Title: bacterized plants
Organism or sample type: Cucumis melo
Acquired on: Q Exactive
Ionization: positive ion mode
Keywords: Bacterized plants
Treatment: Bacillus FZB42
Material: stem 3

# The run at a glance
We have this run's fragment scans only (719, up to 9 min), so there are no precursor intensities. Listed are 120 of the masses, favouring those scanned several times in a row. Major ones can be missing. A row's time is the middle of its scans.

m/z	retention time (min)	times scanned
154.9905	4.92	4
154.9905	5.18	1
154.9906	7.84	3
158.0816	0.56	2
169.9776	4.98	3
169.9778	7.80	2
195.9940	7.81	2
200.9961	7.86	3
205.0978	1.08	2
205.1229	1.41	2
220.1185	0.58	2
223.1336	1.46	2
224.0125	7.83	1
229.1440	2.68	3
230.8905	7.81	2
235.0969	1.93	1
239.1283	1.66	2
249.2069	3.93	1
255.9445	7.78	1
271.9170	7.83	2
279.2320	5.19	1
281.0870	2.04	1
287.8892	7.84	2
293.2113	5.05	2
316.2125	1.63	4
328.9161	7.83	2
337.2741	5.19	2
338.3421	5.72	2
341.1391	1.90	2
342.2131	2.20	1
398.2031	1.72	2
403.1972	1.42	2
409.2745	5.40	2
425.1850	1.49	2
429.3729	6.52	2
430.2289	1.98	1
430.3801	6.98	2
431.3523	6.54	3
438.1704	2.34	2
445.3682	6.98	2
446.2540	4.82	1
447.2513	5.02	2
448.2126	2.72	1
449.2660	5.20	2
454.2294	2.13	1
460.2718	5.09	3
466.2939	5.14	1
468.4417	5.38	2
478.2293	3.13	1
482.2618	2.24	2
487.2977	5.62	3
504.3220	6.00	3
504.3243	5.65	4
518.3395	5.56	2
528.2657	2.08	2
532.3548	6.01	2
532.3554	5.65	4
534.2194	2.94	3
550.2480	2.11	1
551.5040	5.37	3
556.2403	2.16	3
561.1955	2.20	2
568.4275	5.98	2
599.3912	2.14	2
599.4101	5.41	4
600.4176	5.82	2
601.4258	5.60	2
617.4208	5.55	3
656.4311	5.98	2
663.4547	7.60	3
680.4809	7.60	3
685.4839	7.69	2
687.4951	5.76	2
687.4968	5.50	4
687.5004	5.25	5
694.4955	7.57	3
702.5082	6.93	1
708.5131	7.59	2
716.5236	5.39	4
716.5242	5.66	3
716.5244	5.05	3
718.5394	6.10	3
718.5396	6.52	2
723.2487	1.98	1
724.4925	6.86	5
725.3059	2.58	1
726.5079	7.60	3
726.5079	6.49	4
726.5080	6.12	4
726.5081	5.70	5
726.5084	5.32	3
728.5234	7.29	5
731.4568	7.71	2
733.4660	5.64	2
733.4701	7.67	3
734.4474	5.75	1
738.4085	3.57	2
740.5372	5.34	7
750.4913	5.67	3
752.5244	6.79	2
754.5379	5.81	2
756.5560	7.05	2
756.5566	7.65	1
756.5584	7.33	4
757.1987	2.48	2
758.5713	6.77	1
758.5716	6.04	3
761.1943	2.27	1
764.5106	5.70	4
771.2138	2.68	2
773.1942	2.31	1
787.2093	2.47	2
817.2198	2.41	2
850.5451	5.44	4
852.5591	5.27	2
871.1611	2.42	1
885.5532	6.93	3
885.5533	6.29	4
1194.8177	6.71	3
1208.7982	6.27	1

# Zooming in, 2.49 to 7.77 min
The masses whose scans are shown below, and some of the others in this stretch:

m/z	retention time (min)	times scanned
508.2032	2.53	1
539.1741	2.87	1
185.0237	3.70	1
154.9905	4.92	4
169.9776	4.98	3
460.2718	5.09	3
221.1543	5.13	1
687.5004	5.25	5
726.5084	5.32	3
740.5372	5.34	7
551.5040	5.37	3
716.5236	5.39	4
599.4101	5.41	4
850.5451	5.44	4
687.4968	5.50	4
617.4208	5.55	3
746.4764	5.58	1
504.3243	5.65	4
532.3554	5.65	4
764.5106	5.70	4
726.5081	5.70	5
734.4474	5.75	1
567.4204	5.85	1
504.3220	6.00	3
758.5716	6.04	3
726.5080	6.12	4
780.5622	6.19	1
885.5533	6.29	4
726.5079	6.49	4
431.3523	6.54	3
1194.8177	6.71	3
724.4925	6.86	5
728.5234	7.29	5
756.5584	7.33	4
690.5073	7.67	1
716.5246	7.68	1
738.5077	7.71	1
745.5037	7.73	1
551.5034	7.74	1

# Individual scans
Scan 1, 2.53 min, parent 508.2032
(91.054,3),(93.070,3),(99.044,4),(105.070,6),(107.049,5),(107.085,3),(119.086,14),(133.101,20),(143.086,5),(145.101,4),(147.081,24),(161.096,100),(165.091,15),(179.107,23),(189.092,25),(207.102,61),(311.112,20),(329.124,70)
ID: C21H34NO13+; most likely C21H30O13 as [M+NH4]+. No structure assigned. Confidence 0.99.
Peak assignments:
- 105.070 = C8H9+
- 107.049 = C7H7O+
- 119.086 = C9H11+
- 133.101 = C10H13+
- 143.086 = C11H11+
- 147.081 = C10H11O+
- 161.096 = C11H13O+
- 165.091 = C10H13O2+
- 179.107 = C11H15O2+
- 189.092 = C12H13O2+
- 207.102 = C12H15O3+
- 311.112 = C15H19O7+ (C6H15NO6 lost)
- 329.124 = C15H21O8+ (C6H13NO5 lost)

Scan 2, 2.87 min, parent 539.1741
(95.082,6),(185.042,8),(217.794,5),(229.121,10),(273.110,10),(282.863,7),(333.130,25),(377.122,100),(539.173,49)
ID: C23H32NaO13+; most likely C23H32O13 as [M+Na]+. No structure assigned. Confidence 0.98.
Peak assignments:
- 185.042 = C6H10NaO5+
- 229.121 = C13H18NaO2+
- 273.110 = C14H18NaO4+
- 333.130 = C16H22NaO6+
- 377.122 = C17H22NaO8+ (C6H10O5 lost)
- 539.173 = precursor

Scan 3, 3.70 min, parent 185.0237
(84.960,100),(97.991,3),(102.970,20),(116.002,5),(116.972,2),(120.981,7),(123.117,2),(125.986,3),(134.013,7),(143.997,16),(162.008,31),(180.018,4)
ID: Probably not a sample metabolite as such: calcium adduct ion, CaC5H9N2O3+. Confidence 0.93.

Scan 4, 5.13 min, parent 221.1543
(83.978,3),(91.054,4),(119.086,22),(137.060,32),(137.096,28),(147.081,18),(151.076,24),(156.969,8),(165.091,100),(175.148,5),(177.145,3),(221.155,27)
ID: The ion is C14H21O2+. Confidence 1.00.
Peak assignments:
- 119.086 = C9H11+ (C5H10O2 lost)
- 137.060 = C8H9O2+ (C6H12 lost)
- 137.096 = C9H13O+ (C5H8O lost)
- 147.081 = C10H11O+ (C4H10O lost)
- 151.076 = C9H11O2+ (C5H10 lost)
- 165.091 = C10H13O2+ (C4H8 lost)
- 175.148 = C13H19+ (CH2O2 lost)
- 221.155 = precursor

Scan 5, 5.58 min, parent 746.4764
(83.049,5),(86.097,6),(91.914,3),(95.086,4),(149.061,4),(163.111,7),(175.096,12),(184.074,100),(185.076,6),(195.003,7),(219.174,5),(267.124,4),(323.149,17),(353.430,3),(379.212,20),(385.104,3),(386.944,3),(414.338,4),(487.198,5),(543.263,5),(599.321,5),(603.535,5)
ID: phosphatidylcholine; PC 34:8; C42H68NO8P; [M+H]+.
Peak assignments:
- 83.049 = C5H7O+
- 86.097 = C5H12N+
- 149.061 = C9H9O2+
- 163.111 = C11H15O+
- 175.096 = C8H15O4+
- 184.074 = C5H15NO4P+
- 219.174 = C15H23O+
- 267.124 = C14H19O5+

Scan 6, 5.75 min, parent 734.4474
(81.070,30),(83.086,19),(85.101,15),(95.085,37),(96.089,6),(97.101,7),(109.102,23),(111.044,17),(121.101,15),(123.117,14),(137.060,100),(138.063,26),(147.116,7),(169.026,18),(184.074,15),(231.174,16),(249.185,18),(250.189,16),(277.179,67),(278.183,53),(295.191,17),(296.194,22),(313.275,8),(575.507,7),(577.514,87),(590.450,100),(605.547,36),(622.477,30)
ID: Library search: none. No formula scored well. By mass alone: 147.116 C11H15+, 123.117 C9H15+, 121.101 C9H13+, 111.044 C6H7O2+, 109.102 C8H13+, 97.101 C7H13+, 95.085 C7H11+, 85.101 C6H13+, 83.086 C6H11+, 81.070 C6H9+.

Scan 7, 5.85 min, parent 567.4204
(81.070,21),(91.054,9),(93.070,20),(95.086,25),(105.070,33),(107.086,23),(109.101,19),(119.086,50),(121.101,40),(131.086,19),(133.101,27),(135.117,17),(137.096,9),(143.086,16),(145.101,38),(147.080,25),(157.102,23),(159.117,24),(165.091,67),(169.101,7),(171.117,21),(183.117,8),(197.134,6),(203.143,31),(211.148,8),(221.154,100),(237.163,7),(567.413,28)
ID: The ion is C40H55O2+. Confidence 0.93. Likely class: Prenol lipids.
Peak assignments:
- 81.070 = C6H9+
- 91.054 = C7H7+
- 93.070 = C7H9+
- 95.086 = C7H11+
- 105.070 = C8H9+
- 107.086 = C8H11+
- 109.101 = C8H13+
- 119.086 = C9H11+
- 121.101 = C9H13+
- 131.086 = C10H11+
- 133.101 = C10H13+
- 135.117 = C10H15+
- 137.096 = C9H13O+
- 143.086 = C11H11+
- 145.101 = C11H13+
- 147.080 = C10H11O+
- 157.102 = C12H13+
- 159.117 = C12H15+
- 165.091 = C10H13O2+
- 169.101 = C13H13+
- 171.117 = C13H15+
- 183.117 = C14H15+
- 197.134 = C15H17+
- 203.143 = C14H19O+
- 211.148 = C16H19+
- 221.154 = C14H21O2+

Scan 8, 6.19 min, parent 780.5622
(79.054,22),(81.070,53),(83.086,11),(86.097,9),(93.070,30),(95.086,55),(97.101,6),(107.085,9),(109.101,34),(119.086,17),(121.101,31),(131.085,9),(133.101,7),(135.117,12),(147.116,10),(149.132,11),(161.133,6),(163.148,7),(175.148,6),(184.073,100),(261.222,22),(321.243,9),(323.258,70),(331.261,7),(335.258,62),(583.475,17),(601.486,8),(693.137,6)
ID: Lipid: MGDG 17:2_18:3 (C44H74O10, [M+NH4]+).
Peak assignments:
- 79.054 = C6H7+
- 81.070 = C6H9+
- 83.086 = C6H11+
- 93.070 = C7H9+
- 95.086 = C7H11+
- 97.101 = C7H13+
- 107.085 = C8H11+
- 109.101 = C8H13+
- 119.086 = C9H11+
- 121.101 = C9H13+
- 131.085 = C10H11+
- 133.101 = C10H13+
- 135.117 = C10H15+
- 147.116 = C11H15+
- 149.132 = C11H17+
- 161.133 = C12H17+
- 163.148 = C12H19+
- 175.148 = C13H19+
- 261.222 = C18H29O+
- 321.243 = C20H33O3+
- 323.258 = C20H35O3+
- 335.258 = C21H35O3+

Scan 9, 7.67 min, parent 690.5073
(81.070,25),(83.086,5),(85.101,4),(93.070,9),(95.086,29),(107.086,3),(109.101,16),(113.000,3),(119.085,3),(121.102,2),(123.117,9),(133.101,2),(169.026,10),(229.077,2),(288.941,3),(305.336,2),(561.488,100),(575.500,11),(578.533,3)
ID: C37H73NO8P+; most likely C37H69O8P as [M+NH4]+. No structure assigned. Confidence 0.90. Likely class: Glycerophospholipids.
Peak assignments:
- 81.070 = C6H9+
- 83.086 = C6H11+
- 85.101 = C6H13+
- 93.070 = C7H9+
- 95.086 = C7H11+
- 109.101 = C8H13+
- 123.117 = C9H15+
- 169.026 = C4H10O5P+
- 561.488 = C36H65O4+

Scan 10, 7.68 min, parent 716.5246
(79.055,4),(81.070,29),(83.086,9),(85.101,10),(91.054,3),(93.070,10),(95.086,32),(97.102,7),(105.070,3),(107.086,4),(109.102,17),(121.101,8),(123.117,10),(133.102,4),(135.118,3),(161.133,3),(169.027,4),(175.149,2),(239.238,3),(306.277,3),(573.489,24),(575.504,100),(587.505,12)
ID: Level 3: PE 34:2 | C39H74NO8P | [M+H]+.
Peak assignments:
- 81.070 = C6H9+
- 83.086 = C6H11+
- 85.101 = C6H13+
- 93.070 = C7H9+
- 95.086 = C7H11+
- 97.102 = C7H13+
- 109.102 = C8H13+
- 121.101 = C9H13+
- 123.117 = C9H15+
- 573.489 = C37H65O4+
- 575.504 = C37H67O4+ (C2H8NO4P lost)
- 587.505 = C38H67O4+

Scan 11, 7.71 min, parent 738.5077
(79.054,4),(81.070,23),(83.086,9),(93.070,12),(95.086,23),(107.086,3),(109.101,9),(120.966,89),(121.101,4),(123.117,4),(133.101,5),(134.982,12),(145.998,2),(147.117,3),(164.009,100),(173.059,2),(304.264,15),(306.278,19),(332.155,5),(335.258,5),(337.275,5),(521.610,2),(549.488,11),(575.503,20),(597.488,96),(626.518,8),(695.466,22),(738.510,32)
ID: Appears at about the same time as scan 10, and the two masses fit one molecule, C39H74NO8P, as [M+H]+ there and [M+Na]+ here. The ion is then C39H74NNaO8P+.
Peak assignments:
- 79.054 = C6H7+
- 81.070 = C6H9+
- 83.086 = C6H11+
- 93.070 = C7H9+
- 95.086 = C7H11+
- 109.101 = C8H13+
- 133.101 = C10H13+
- 134.982 = CH5NaO4P+
- 164.009 = C2H8NNaO4P+
- 304.264 = C20H34NO+
- 337.275 = C21H37O3+
- 695.466 = C37H69NaO8P+ (C2H5N lost)
- 738.510 = precursor

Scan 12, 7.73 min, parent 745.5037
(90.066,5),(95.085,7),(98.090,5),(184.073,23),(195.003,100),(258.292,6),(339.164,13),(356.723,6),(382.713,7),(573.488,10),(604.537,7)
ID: Tentative composition C40H74O10P+. Some main peaks are unassigned, so the spectrum may be mixed.

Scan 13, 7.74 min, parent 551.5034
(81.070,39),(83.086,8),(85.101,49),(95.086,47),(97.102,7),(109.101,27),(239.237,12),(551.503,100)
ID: The ion is C35H67O4+. Confidence 0.96. Likely class: Glycerolipids.
Peak assignments:
- 81.070 = C6H9+
- 83.086 = C6H11+
- 85.101 = C6H13+
- 95.086 = C7H11+
- 97.102 = C7H13+
- 109.101 = C8H13+
- 239.237 = C16H31O+
- 551.503 = precursor

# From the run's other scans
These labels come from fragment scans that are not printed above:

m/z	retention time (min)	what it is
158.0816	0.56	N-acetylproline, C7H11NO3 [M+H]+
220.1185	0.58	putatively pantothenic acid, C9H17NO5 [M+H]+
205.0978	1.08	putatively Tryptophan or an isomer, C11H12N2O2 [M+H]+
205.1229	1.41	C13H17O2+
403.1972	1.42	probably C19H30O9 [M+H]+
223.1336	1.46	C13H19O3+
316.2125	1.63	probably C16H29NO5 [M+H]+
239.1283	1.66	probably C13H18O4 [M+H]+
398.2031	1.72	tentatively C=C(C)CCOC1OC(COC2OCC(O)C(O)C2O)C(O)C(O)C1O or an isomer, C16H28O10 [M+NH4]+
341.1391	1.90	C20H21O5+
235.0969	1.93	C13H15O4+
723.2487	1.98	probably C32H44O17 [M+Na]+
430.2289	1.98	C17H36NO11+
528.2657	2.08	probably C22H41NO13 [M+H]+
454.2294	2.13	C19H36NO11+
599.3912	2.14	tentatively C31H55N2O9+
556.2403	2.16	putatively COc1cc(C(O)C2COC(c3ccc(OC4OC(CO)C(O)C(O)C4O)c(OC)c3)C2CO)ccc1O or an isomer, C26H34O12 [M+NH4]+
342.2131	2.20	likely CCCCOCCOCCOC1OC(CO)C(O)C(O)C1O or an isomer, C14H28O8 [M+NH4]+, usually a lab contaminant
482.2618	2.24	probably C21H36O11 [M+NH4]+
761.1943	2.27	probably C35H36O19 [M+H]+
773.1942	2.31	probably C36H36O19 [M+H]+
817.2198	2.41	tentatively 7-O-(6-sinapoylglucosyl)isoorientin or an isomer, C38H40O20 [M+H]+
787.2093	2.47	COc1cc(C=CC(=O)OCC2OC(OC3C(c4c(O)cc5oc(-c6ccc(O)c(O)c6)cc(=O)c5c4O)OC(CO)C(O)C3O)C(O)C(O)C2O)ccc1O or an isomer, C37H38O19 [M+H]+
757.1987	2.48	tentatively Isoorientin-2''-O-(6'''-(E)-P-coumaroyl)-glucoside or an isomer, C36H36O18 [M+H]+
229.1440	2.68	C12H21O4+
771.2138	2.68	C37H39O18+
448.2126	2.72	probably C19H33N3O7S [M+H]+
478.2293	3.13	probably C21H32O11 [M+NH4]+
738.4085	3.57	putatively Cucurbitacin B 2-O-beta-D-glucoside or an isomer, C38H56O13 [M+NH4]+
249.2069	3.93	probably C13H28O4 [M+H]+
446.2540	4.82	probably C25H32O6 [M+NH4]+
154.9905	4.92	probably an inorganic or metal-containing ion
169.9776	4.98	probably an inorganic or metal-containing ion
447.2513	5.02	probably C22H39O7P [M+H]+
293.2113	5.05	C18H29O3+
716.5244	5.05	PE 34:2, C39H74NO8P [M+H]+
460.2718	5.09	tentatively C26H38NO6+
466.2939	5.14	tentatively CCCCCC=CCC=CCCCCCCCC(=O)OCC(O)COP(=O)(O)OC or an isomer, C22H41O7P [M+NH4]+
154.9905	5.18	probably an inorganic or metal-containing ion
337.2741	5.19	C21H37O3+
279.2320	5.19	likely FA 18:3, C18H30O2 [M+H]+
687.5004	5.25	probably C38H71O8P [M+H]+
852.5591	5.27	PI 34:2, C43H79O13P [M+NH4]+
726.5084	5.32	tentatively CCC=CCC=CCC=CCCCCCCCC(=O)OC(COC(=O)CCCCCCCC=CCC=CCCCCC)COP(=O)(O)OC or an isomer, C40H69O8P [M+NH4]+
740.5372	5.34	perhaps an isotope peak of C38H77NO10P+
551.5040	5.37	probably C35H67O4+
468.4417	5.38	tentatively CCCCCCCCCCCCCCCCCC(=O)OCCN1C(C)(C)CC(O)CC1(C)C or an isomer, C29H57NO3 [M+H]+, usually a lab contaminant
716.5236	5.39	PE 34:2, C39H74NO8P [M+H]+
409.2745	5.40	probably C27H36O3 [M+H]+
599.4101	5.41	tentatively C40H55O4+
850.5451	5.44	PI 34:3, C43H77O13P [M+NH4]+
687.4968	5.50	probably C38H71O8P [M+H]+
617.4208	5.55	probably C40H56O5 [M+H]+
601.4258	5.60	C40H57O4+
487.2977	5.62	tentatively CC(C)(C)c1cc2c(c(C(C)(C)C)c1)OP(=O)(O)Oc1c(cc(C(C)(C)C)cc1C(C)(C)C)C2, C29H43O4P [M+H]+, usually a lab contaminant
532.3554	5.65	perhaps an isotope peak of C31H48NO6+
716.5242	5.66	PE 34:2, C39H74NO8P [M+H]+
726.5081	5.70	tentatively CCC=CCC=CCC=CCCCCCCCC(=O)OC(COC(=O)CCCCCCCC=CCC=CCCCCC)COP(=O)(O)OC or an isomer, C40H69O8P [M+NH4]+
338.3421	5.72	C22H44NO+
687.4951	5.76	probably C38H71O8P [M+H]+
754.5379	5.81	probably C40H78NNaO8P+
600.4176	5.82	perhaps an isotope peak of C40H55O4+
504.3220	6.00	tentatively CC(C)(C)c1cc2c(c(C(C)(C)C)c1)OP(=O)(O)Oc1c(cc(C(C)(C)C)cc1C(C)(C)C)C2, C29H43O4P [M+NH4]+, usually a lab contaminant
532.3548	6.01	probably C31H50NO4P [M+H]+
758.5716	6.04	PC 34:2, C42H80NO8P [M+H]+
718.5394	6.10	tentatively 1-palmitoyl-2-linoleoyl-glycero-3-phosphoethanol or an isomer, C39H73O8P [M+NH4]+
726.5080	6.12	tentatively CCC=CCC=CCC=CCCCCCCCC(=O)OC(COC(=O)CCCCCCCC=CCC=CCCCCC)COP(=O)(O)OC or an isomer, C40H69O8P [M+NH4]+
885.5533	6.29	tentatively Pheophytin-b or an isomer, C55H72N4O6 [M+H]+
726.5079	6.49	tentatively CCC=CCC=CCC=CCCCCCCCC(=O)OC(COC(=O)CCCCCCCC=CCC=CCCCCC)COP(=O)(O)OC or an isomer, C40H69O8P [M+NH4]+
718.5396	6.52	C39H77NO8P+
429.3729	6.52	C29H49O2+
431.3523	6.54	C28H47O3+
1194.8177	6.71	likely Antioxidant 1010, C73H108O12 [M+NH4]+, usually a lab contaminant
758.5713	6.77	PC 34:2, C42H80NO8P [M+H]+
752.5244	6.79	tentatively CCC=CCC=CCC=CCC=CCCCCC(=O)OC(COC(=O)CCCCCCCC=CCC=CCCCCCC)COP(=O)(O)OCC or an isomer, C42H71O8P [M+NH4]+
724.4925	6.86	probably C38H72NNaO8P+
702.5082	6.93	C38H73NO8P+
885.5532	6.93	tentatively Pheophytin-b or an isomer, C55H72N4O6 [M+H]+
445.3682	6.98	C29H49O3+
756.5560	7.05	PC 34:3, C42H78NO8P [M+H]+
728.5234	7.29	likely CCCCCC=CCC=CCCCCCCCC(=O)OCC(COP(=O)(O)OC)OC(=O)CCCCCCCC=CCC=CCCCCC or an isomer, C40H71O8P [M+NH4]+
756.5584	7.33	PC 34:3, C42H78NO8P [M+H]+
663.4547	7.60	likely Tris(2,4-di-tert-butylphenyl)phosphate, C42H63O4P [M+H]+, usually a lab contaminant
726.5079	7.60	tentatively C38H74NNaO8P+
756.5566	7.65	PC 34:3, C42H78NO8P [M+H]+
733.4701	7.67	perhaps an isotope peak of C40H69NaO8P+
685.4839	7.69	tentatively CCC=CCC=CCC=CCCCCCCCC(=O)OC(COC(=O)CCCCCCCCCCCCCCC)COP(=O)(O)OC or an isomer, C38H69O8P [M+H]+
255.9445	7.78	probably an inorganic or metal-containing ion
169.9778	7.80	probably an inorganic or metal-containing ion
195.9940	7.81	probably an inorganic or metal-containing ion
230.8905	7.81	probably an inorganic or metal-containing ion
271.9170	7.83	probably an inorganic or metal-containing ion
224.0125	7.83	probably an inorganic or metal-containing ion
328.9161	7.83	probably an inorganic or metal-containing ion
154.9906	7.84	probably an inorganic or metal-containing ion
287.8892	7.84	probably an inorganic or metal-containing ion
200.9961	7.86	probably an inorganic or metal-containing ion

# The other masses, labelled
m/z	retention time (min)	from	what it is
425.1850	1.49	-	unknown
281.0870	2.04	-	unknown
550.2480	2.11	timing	probably [M+Na]+ of the molecule that gives 528.2657 (C22H41NO13)
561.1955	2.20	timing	probably [M+Na]+ of the molecule that gives 556.2403 (C26H34O12)
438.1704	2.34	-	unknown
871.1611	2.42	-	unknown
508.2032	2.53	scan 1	probably C21H30O13 [M+NH4]+
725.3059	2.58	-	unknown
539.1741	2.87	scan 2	probably C23H32O13 [M+Na]+
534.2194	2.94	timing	probably [M+NH4]+ of the molecule that gives 539.1741 (C23H32O13)
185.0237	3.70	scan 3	probably a calcium adduct ion
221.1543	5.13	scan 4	C14H21O2+
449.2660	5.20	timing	probably [M+H]+ of the molecule that gives 466.2939 (tentatively CCCCCC=CCC=CCCCCCCCC(=O)OCC(O)COP(=O)(O)OC or an isomer)
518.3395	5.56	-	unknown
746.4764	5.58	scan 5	PC 34:8, C42H68NO8P [M+H]+
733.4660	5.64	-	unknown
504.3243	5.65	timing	probably [M+NH4]+ of the molecule that gives 487.2977 (C29H43O4P), usually a lab contaminant
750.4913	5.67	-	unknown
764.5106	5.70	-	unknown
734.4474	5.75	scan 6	unknown
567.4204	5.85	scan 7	C40H55O2+
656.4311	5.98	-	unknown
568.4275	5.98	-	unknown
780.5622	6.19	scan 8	MGDG 17:2_18:3, C44H74O10 [M+NH4]+
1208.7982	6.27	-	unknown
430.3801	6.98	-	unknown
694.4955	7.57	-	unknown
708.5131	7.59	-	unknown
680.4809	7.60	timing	probably [M+NH4]+ of the molecule that gives 663.4547 (likely Tris(2,4-di-tert-butylphenyl)phosphate), usually a lab contaminant
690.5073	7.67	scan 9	probably C37H69O8P [M+NH4]+
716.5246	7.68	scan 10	PE 34:2, C39H74NO8P [M+H]+
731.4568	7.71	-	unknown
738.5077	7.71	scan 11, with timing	probably [M+Na]+ of the molecule that gives 716.5246 (PE 34:2)
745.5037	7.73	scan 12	tentatively C40H74O10P+ (the spectrum may be mixed)
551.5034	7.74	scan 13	C35H67O4+

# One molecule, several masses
- At 2.08 min, 2 masses probably come from one molecule, C22H41NO13: 528.2657 [M+H]+ and 550.2480 [M+Na]+.
- At 2.16 min, 2 masses probably come from one molecule, putatively COc1cc(C(O)C2COC(c3ccc(OC4OC(CO)C(O)C(O)C4O)c(OC)c3)C2CO)ccc1O or an isomer (C26H34O12): 556.2403 [M+NH4]+ and 561.1955 [M+Na]+.
- At 2.87 min, 2 masses probably come from one molecule, C23H32O13: 539.1741 [M+Na]+ and 534.2194 [M+NH4]+.
- At 5.14 min, 2 masses probably come from one molecule, tentatively CCCCCC=CCC=CCCCCCCCC(=O)OCC(O)COP(=O)(O)OC or an isomer (C22H41O7P): 466.2939 [M+NH4]+ and 449.2660 [M+H]+.
- At 5.62 min, 2 masses probably come from one molecule, tentatively CC(C)(C)c1cc2c(c(C(C)(C)C)c1)OP(=O)(O)Oc1c(cc(C(C)(C)C)cc1C(C)(C)C)C2 (C29H43O4P), usually a lab contaminant: 487.2977 [M+H]+ and 504.3243 [M+NH4]+.
- At 7.60 min, 2 masses probably come from one molecule, likely Tris(2,4-di-tert-butylphenyl)phosphate (C42H63O4P), usually a lab contaminant: 663.4547 [M+H]+ and 680.4809 [M+NH4]+.
- At 7.68 min, 2 masses probably come from one molecule, PE 34:2 (C39H74NO8P): 716.5246 [M+H]+ and 738.5077 [M+Na]+.